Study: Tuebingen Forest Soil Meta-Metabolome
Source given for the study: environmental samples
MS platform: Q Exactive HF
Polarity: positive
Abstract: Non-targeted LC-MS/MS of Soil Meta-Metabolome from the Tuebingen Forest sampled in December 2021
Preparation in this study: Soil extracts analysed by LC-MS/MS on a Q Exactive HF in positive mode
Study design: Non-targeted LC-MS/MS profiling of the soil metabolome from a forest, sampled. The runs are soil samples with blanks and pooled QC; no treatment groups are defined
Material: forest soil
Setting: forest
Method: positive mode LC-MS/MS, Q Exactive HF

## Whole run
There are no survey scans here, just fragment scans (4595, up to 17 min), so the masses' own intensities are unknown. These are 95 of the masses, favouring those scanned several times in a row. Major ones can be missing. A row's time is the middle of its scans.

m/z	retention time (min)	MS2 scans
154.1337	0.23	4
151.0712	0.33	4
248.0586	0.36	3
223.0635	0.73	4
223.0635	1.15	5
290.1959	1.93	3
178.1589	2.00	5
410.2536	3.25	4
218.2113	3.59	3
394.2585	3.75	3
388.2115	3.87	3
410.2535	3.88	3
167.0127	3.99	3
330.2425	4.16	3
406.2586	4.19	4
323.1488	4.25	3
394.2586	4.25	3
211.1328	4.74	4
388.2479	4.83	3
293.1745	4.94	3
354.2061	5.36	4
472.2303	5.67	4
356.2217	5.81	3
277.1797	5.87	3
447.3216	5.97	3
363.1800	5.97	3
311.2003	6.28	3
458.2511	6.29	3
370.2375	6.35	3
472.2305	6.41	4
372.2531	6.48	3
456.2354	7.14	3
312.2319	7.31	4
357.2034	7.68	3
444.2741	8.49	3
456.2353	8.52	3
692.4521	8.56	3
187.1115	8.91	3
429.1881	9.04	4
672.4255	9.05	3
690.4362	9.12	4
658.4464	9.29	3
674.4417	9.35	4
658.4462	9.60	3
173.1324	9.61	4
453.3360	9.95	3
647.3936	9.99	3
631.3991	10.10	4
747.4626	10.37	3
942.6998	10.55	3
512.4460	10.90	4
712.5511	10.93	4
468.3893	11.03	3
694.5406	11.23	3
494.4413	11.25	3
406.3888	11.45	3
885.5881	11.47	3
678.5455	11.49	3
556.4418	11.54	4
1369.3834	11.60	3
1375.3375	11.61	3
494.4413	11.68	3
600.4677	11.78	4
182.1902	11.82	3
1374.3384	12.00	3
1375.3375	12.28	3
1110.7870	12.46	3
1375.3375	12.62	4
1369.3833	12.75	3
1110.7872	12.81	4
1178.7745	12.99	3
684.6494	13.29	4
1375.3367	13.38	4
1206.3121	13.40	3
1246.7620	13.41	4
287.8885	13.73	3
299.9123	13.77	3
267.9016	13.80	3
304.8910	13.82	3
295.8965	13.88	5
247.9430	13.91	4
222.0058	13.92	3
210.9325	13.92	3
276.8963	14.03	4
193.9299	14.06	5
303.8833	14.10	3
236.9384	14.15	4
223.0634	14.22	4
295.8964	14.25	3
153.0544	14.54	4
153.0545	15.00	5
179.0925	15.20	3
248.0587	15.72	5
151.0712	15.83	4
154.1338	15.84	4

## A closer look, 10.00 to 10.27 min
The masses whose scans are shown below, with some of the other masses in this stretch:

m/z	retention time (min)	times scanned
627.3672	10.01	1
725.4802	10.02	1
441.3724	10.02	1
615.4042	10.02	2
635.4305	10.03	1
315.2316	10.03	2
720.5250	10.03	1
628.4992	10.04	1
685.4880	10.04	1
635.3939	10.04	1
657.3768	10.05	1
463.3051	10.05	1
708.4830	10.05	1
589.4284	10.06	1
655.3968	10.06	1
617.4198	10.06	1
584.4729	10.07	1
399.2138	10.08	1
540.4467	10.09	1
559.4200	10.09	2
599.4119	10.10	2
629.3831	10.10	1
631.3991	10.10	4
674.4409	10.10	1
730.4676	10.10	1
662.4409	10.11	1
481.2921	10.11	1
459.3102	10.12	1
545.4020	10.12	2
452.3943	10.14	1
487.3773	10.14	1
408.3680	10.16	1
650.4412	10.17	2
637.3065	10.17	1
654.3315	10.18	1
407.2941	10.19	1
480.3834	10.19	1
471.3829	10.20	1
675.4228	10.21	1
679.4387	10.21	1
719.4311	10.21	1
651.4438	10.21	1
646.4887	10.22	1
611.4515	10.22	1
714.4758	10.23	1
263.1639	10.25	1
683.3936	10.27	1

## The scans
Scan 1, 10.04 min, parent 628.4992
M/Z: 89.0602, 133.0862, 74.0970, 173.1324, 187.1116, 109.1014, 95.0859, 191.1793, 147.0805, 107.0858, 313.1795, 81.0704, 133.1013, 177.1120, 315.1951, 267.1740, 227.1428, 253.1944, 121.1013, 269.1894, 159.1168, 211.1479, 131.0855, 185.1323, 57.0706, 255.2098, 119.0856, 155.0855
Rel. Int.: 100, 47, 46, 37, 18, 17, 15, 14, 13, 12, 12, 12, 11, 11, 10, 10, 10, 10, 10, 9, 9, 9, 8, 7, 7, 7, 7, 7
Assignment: Ion formula probably C32H70NO10+.
Peak assignments:
- 315.1951 C20H27O3+
- 269.1894 C19H25O+
- 267.1740 C19H23O+
- 253.1944 C19H25+
- 227.1428 C16H19O+
- 211.1479 C16H19+
- 191.1793 C14H23+
- 187.1116 C13H15O+
- 185.1323 C14H17+
- 177.1120 C8H17O4+
- 155.0855 C12H11+
- 147.0805 C10H11O+
- 119.0856 C9H11+
- 109.1014 C8H13+
- 107.0858 C8H11+
- 95.0859 C7H11+
- 89.0602 C4H9O2+
- 81.0704 C6H9+
- 57.0706 C4H9+

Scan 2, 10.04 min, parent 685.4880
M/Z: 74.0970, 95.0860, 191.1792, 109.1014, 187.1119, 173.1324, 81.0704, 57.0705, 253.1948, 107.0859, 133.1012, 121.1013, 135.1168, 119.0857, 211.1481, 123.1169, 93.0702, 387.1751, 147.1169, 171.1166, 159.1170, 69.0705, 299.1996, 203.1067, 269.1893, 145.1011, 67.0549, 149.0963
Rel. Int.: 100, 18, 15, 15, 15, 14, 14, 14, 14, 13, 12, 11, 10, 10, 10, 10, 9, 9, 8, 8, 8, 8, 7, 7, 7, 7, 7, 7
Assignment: Fragments with one fitting formula: 149.0963 C10H13O+, 123.1169 C9H15+, 119.0857 C9H11+, 109.1014 C8H13+, 107.0859 C8H11+, 95.0860 C7H11+, 93.0702 C7H9+, 81.0704 C6H9+. Formula: undetermined. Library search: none.

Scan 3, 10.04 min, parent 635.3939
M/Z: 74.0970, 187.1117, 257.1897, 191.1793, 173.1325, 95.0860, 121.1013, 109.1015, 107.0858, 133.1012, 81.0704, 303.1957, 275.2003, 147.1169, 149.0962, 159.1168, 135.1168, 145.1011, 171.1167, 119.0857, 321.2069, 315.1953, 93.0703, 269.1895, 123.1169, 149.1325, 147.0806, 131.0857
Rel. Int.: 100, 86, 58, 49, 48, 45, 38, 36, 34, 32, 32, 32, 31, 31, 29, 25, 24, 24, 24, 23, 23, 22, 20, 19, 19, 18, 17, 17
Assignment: Fragments with one fitting formula: 149.1325 C11H17+, 149.0962 C10H13O+, 123.1169 C9H15+, 119.0857 C9H11+, 109.1015 C8H13+, 107.0858 C8H11+, 95.0860 C7H11+, 93.0703 C7H9+. Formula: undetermined. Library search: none.

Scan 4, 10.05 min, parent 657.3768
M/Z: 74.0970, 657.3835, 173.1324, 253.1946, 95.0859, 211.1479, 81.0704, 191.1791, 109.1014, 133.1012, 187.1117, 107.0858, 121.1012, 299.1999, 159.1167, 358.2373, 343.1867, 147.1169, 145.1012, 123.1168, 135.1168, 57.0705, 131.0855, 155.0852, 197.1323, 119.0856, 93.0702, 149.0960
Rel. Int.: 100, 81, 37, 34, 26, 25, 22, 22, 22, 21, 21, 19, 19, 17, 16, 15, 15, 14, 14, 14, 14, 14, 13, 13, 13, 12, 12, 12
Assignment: Fragments with one fitting formula: 155.0852 C12H11+, 149.0960 C10H13O+, 123.1168 C9H15+, 119.0856 C9H11+, 109.1014 C8H13+, 107.0858 C8H11+, 95.0859 C7H11+, 93.0702 C7H9+, 81.0704 C6H9+. Formula: undetermined. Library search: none.

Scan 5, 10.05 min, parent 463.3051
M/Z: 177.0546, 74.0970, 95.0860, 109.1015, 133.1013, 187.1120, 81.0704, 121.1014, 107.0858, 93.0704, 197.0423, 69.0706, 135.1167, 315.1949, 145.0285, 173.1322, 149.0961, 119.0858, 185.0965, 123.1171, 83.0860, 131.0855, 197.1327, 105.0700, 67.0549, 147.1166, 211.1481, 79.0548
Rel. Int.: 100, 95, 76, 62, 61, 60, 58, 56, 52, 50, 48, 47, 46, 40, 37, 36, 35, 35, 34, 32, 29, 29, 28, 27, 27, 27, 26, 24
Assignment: Ion formula probably C27H43O6+.
Peak assignments:
- 315.1949 C20H27O3+
- 211.1481 C16H19+
- 197.1327 C15H17+
- 187.1120 C13H15O+
- 185.0965 C13H13O+
- 177.0546 C10H9O3+
- 149.0961 C10H13O+
- 145.0285 C9H5O2+
- 123.1171 C9H15+
- 119.0858 C9H11+
- 109.1015 C8H13+
- 107.0858 C8H11+
- 105.0700 C8H9+
- 95.0860 C7H11+
- 93.0704 C7H9+
- 83.0860 C6H11+
- 81.0704 C6H9+
- 79.0548 C6H7+
- 69.0706 C5H9+
- 67.0549 C5H7+

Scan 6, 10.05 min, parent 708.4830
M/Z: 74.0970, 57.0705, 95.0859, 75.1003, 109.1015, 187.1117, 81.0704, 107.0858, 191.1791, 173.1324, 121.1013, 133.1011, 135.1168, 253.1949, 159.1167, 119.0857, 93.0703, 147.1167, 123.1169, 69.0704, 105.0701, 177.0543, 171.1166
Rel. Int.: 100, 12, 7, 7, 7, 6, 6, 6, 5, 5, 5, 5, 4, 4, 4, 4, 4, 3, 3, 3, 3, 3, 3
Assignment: Fragments with one fitting formula: 109.1015 C8H13+, 107.0858 C8H11+, 95.0859 C7H11+, 81.0704 C6H9+. Formula: undetermined. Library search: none.

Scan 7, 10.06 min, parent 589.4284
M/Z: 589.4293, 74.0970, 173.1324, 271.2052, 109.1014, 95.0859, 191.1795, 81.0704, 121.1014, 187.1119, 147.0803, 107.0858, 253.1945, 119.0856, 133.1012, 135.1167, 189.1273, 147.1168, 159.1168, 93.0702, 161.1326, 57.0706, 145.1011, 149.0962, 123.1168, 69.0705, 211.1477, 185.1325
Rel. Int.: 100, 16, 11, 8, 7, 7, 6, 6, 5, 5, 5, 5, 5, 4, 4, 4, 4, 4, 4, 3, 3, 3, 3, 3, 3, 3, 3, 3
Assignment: Ion formula C30H62NaO9+; adduct and structure open. This ion alone may not settle the call.
Peak assignments:
- 589.4293 C30H62NaO9+ (precursor)
- 271.2052 C19H27O+
- 253.1945 C19H25+
- 211.1477 C16H19+
- 191.1795 C14H23+
- 189.1273 C13H17O+
- 187.1119 C13H15O+
- 185.1325 C14H17+
- 161.1326 C12H17+
- 149.0962 C10H13O+
- 147.0803 C10H11O+
- 123.1168 C9H15+
- 119.0856 C9H11+
- 109.1014 C8H13+
- 107.0858 C8H11+
- 95.0859 C7H11+
- 93.0702 C7H9+
- 81.0704 C6H9+
- 69.0705 C5H9+
- 57.0706 C4H9+

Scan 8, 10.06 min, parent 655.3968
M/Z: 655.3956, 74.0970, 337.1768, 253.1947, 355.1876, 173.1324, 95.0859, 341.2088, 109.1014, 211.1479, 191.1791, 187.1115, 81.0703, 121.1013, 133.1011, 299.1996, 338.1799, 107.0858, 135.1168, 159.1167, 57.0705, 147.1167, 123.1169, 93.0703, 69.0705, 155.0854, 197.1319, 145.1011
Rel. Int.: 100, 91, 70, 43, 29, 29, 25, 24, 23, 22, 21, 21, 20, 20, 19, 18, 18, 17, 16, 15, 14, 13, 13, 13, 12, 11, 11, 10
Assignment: Ion C40H56NaO6+, likely [M+Na]+ of C40H56O6; structure open. A better scan would help confirm this.
Peak assignments:
- 655.3956 C40H56NaO6+ (precursor)
- 355.1876 C20H28NaO4+
- 341.2088 C20H30NaO3+
- 337.1768 C20H26NaO3+
- 253.1947 C19H25+
- 211.1479 C16H19+
- 197.1319 C15H17+
- 191.1791 C14H23+
- 187.1115 C13H15O+
- 155.0854 C12H11+
- 123.1169 C9H15+
- 109.1014 C8H13+
- 107.0858 C8H11+
- 95.0859 C7H11+
- 93.0703 C7H9+
- 81.0703 C6H9+
- 69.0705 C5H9+
- 57.0705 C4H9+

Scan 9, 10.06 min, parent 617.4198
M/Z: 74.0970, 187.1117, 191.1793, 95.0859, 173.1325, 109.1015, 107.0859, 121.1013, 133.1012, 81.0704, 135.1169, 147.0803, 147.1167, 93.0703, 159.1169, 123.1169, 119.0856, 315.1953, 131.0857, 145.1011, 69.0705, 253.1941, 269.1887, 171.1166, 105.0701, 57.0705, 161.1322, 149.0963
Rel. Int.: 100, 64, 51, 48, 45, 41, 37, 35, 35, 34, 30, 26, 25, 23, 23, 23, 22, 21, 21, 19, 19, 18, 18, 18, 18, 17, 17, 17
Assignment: Ion formula probably C40H57O5+. This ion alone may not settle the call.
Peak assignments:
- 315.1953 C20H27O3+
- 191.1793 C14H23+
- 187.1117 C13H15O+
- 161.1322 C12H17+
- 149.0963 C10H13O+
- 147.0803 C10H11O+
- 123.1169 C9H15+
- 119.0856 C9H11+
- 109.1015 C8H13+
- 107.0859 C8H11+
- 105.0701 C8H9+
- 95.0859 C7H11+
- 93.0703 C7H9+
- 81.0704 C6H9+
- 69.0705 C5H9+
- 57.0705 C4H9+

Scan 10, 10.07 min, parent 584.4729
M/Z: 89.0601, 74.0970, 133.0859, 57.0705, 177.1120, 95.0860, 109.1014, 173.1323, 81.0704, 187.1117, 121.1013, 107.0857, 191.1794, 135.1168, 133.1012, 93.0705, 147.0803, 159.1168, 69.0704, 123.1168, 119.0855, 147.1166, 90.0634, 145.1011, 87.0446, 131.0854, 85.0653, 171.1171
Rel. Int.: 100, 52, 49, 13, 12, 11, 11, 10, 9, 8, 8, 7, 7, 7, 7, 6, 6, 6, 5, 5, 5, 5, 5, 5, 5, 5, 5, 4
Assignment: Ion formula C30H66NO9+; adduct and structure open.
Peak assignments:
- 191.1794 C14H23+
- 187.1117 C13H15O+
- 177.1120 C8H17O4+
- 147.0803 C10H11O+
- 123.1168 C9H15+
- 119.0855 C9H11+
- 109.1014 C8H13+
- 107.0857 C8H11+
- 95.0860 C7H11+
- 93.0705 C7H9+
- 89.0601 C4H9O2+
- 87.0446 C4H7O2+
- 85.0653 C5H9O+
- 81.0704 C6H9+
- 69.0704 C5H9+
- 57.0705 C4H9+

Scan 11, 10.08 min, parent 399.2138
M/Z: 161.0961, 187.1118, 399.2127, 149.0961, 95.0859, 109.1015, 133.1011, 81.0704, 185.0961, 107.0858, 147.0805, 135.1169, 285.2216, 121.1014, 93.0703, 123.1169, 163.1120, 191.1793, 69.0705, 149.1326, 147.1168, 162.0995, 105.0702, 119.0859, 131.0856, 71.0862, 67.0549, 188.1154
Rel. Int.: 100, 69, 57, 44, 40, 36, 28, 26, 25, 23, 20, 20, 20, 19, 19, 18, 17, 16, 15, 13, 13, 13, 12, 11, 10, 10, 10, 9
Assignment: Ion C22H32NaO5+, likely [M+Na]+ of C22H32O5; structure open.
Peak assignments:
- 399.2127 C22H32NaO5+ (precursor)
- 285.2216 C20H29O+
- 191.1793 C14H23+
- 187.1118 C13H15O+
- 185.0961 C13H13O+
- 163.1120 C11H15O+
- 161.0961 C11H13O+
- 149.1326 C11H17+
- 149.0961 C10H13O+
- 147.0805 C10H11O+
- 123.1169 C9H15+
- 119.0859 C9H11+
- 109.1015 C8H13+
- 107.0858 C8H11+
- 105.0702 C8H9+
- 95.0859 C7H11+
- 93.0703 C7H9+
- 81.0704 C6H9+
- 71.0862 C5H11+
- 69.0705 C5H9+
- 67.0549 C5H7+

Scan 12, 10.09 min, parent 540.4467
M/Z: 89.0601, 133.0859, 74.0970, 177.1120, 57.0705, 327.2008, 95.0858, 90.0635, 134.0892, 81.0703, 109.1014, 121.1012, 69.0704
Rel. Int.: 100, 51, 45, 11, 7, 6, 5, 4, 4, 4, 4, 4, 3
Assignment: Ion formula C28H62NO8+; adduct and structure open.
Peak assignments:
- 327.2008 C14H31O8+
- 95.0858 C7H11+
- 57.0705 C4H9+

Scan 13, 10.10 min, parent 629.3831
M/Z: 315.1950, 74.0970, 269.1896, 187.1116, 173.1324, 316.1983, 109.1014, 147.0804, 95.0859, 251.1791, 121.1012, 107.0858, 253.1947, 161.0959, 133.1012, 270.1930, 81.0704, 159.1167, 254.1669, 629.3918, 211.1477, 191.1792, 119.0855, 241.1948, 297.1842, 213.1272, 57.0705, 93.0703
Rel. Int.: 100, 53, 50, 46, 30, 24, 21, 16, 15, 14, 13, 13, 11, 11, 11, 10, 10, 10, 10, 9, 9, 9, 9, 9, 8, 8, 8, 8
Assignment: [2M+H]+ of C20H26O3; a weak lead is CC(C)c1ccc2c(c1)C(=O)CC1C(C)(C(=O)O)CCCC21C or something close to it. This ion alone may not settle the call.
Peak assignments:
- 315.1950 C20H27O3+
- 297.1842 C20H25O2+
- 269.1896 C19H25O+
- 253.1947 C19H25+
- 251.1791 C19H23+
- 241.1948 C18H25+
- 213.1272 C15H17O+
- 211.1477 C16H19+
- 191.1792 C14H23+
- 187.1116 C13H15O+
- 161.0959 C11H13O+
- 147.0804 C10H11O+
- 119.0855 C9H11+
- 109.1014 C8H13+
- 107.0858 C8H11+
- 95.0859 C7H11+
- 93.0703 C7H9+
- 81.0704 C6H9+
- 57.0705 C4H9+

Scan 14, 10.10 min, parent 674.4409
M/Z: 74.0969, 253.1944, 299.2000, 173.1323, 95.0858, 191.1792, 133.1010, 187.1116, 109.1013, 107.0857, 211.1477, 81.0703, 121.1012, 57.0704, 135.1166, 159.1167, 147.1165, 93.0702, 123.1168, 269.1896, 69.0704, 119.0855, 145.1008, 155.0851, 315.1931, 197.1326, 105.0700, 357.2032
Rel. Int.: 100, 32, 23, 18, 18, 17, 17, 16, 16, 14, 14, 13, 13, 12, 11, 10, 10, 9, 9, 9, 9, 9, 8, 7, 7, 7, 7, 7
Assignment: Ion formula probably C42H60NO6+. This ion alone may not settle the call.
Peak assignments:
- 299.2000 C20H27O2+
- 269.1896 C19H25O+
- 253.1944 C19H25+
- 211.1477 C16H19+
- 197.1326 C15H17+
- 191.1792 C14H23+
- 187.1116 C13H15O+
- 155.0851 C12H11+
- 123.1168 C9H15+
- 119.0855 C9H11+
- 109.1013 C8H13+
- 107.0857 C8H11+
- 105.0700 C8H9+
- 95.0858 C7H11+
- 93.0702 C7H9+
- 81.0703 C6H9+
- 74.0969 C4H12N+
- 69.0704 C5H9+
- 57.0704 C4H9+

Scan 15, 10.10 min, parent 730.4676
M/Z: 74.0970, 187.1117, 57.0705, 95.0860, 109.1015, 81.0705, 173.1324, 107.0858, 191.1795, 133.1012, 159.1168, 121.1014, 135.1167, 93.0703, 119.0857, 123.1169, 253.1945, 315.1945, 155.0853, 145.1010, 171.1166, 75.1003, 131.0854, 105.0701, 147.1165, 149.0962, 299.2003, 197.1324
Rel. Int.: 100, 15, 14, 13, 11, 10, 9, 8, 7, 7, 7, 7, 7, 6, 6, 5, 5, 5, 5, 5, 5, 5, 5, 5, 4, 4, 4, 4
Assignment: Fragments with one fitting formula: 123.1169 C9H15+, 119.0857 C9H11+, 109.1015 C8H13+, 107.0858 C8H11+, 95.0860 C7H11+, 93.0703 C7H9+. Formula: undetermined. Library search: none.

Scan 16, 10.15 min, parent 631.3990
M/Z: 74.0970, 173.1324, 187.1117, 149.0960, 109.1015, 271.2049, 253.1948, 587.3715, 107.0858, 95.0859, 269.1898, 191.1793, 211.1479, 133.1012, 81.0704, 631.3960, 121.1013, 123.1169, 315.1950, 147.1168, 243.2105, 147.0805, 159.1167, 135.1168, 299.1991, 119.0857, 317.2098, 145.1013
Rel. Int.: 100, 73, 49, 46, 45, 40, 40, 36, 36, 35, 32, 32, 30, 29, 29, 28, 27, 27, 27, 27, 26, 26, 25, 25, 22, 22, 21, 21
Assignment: Fragments with one fitting formula: 149.0960 C10H13O+, 123.1169 C9H15+, 119.0857 C9H11+, 109.1015 C8H13+, 107.0858 C8H11+, 95.0859 C7H11+. Formula: undetermined. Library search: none.

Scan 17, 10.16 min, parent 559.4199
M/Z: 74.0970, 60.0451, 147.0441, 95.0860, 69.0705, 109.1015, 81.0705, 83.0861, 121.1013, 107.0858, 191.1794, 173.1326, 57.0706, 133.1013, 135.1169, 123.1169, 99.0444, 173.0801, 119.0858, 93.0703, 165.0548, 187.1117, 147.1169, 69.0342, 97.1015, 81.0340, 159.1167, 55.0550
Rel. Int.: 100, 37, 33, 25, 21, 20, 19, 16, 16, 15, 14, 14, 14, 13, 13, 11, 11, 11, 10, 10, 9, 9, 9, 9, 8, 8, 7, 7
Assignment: Fragments with one fitting formula: 123.1169 C9H15+, 119.0858 C9H11+, 109.1015 C8H13+, 107.0858 C8H11+, 99.0444 C5H7O2+, 97.1015 C7H13+, 95.0860 C7H11+, 93.0703 C7H9+, 81.0340 C5H5O+. Formula: undetermined. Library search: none.

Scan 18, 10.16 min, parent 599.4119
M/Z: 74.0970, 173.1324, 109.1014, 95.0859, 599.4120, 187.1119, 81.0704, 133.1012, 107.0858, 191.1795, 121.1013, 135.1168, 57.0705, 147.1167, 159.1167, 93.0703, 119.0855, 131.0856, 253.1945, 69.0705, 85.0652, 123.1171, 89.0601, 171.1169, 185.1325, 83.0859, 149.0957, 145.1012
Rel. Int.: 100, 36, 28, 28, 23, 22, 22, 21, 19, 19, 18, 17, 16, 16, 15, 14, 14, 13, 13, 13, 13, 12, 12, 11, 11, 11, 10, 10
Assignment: Fragments with one fitting formula: 149.0957 C10H13O+, 123.1171 C9H15+, 119.0855 C9H11+, 109.1014 C8H13+, 107.0858 C8H11+, 95.0859 C7H11+, 93.0703 C7H9+, 89.0601 C4H9O2+, 85.0652 C5H9O+, 83.0859 C6H11+. Formula: undetermined. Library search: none.

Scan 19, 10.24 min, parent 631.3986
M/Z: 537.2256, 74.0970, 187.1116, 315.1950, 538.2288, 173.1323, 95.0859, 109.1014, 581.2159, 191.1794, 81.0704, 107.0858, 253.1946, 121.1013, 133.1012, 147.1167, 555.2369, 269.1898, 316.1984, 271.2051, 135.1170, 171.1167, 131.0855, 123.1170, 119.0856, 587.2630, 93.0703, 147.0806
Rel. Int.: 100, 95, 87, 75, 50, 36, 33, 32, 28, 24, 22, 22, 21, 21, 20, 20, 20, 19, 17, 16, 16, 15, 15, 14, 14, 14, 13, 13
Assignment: Fragments with one fitting formula: 123.1170 C9H15+, 119.0856 C9H11+, 109.1014 C8H13+, 107.0858 C8H11+, 95.0859 C7H11+, 93.0703 C7H9+, 81.0704 C6H9+. Formula: undetermined. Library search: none.

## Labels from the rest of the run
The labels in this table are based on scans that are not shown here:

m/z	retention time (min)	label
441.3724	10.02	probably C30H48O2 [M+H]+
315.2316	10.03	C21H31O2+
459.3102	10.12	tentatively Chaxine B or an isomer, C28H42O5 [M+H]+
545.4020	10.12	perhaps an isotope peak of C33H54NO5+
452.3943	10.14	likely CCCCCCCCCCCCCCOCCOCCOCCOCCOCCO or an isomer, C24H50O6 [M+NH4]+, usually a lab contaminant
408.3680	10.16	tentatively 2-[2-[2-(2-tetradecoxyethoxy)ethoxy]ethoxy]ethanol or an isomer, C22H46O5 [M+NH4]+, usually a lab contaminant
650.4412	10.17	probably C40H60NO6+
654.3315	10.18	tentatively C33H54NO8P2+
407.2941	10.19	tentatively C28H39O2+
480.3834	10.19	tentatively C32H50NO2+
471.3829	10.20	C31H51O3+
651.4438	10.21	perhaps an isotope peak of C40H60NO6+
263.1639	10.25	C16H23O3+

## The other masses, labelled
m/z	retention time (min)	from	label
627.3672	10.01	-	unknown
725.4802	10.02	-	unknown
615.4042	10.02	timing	probably [M+H-H2O]+ of the molecule that gives 655.3968 (C40H56O6)
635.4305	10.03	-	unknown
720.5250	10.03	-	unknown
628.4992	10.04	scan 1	tentatively C32H70NO10+
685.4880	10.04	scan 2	unknown
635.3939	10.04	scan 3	unknown
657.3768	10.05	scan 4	unknown
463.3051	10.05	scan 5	tentatively C27H43O6+
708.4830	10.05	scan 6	unknown
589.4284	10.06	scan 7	probably C30H62NaO9+
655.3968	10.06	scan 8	probably C40H56O6 [M+Na]+
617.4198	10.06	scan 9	tentatively C40H57O5+
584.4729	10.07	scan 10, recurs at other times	C30H66NO9+ (perhaps background, or a peak's tail)
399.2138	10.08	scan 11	probably C22H32O5 [M+Na]+
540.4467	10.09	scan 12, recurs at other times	C28H62NO8+ (perhaps background, or a peak's tail)
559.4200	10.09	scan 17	unknown
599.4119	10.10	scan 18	unknown
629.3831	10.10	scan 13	tentatively CC(C)c1ccc2c(c1)C(=O)CC1C(C)(C(=O)O)CCCC21C or an isomer, C20H26O3 [2M+H]+
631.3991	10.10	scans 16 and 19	unknown
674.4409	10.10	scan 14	tentatively C42H60NO6+
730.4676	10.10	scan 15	unknown
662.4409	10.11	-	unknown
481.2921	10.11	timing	probably [M+Na]+ of the molecule that gives 459.3102 (tentatively Chaxine B or an isomer)
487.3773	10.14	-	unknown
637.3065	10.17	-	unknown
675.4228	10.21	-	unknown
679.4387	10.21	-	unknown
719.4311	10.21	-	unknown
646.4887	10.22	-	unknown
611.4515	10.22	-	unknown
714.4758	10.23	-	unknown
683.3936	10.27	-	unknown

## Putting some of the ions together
- At 10.06 min, 2 masses probably come from one molecule, C40H56O6: 655.3968 [M+Na]+ and 615.4042 [M+H-H2O]+.
- At 10.12 min, 2 masses probably come from one molecule, tentatively Chaxine B or an isomer (C28H42O5): 459.3102 [M+H]+ and 481.2921 [M+Na]+.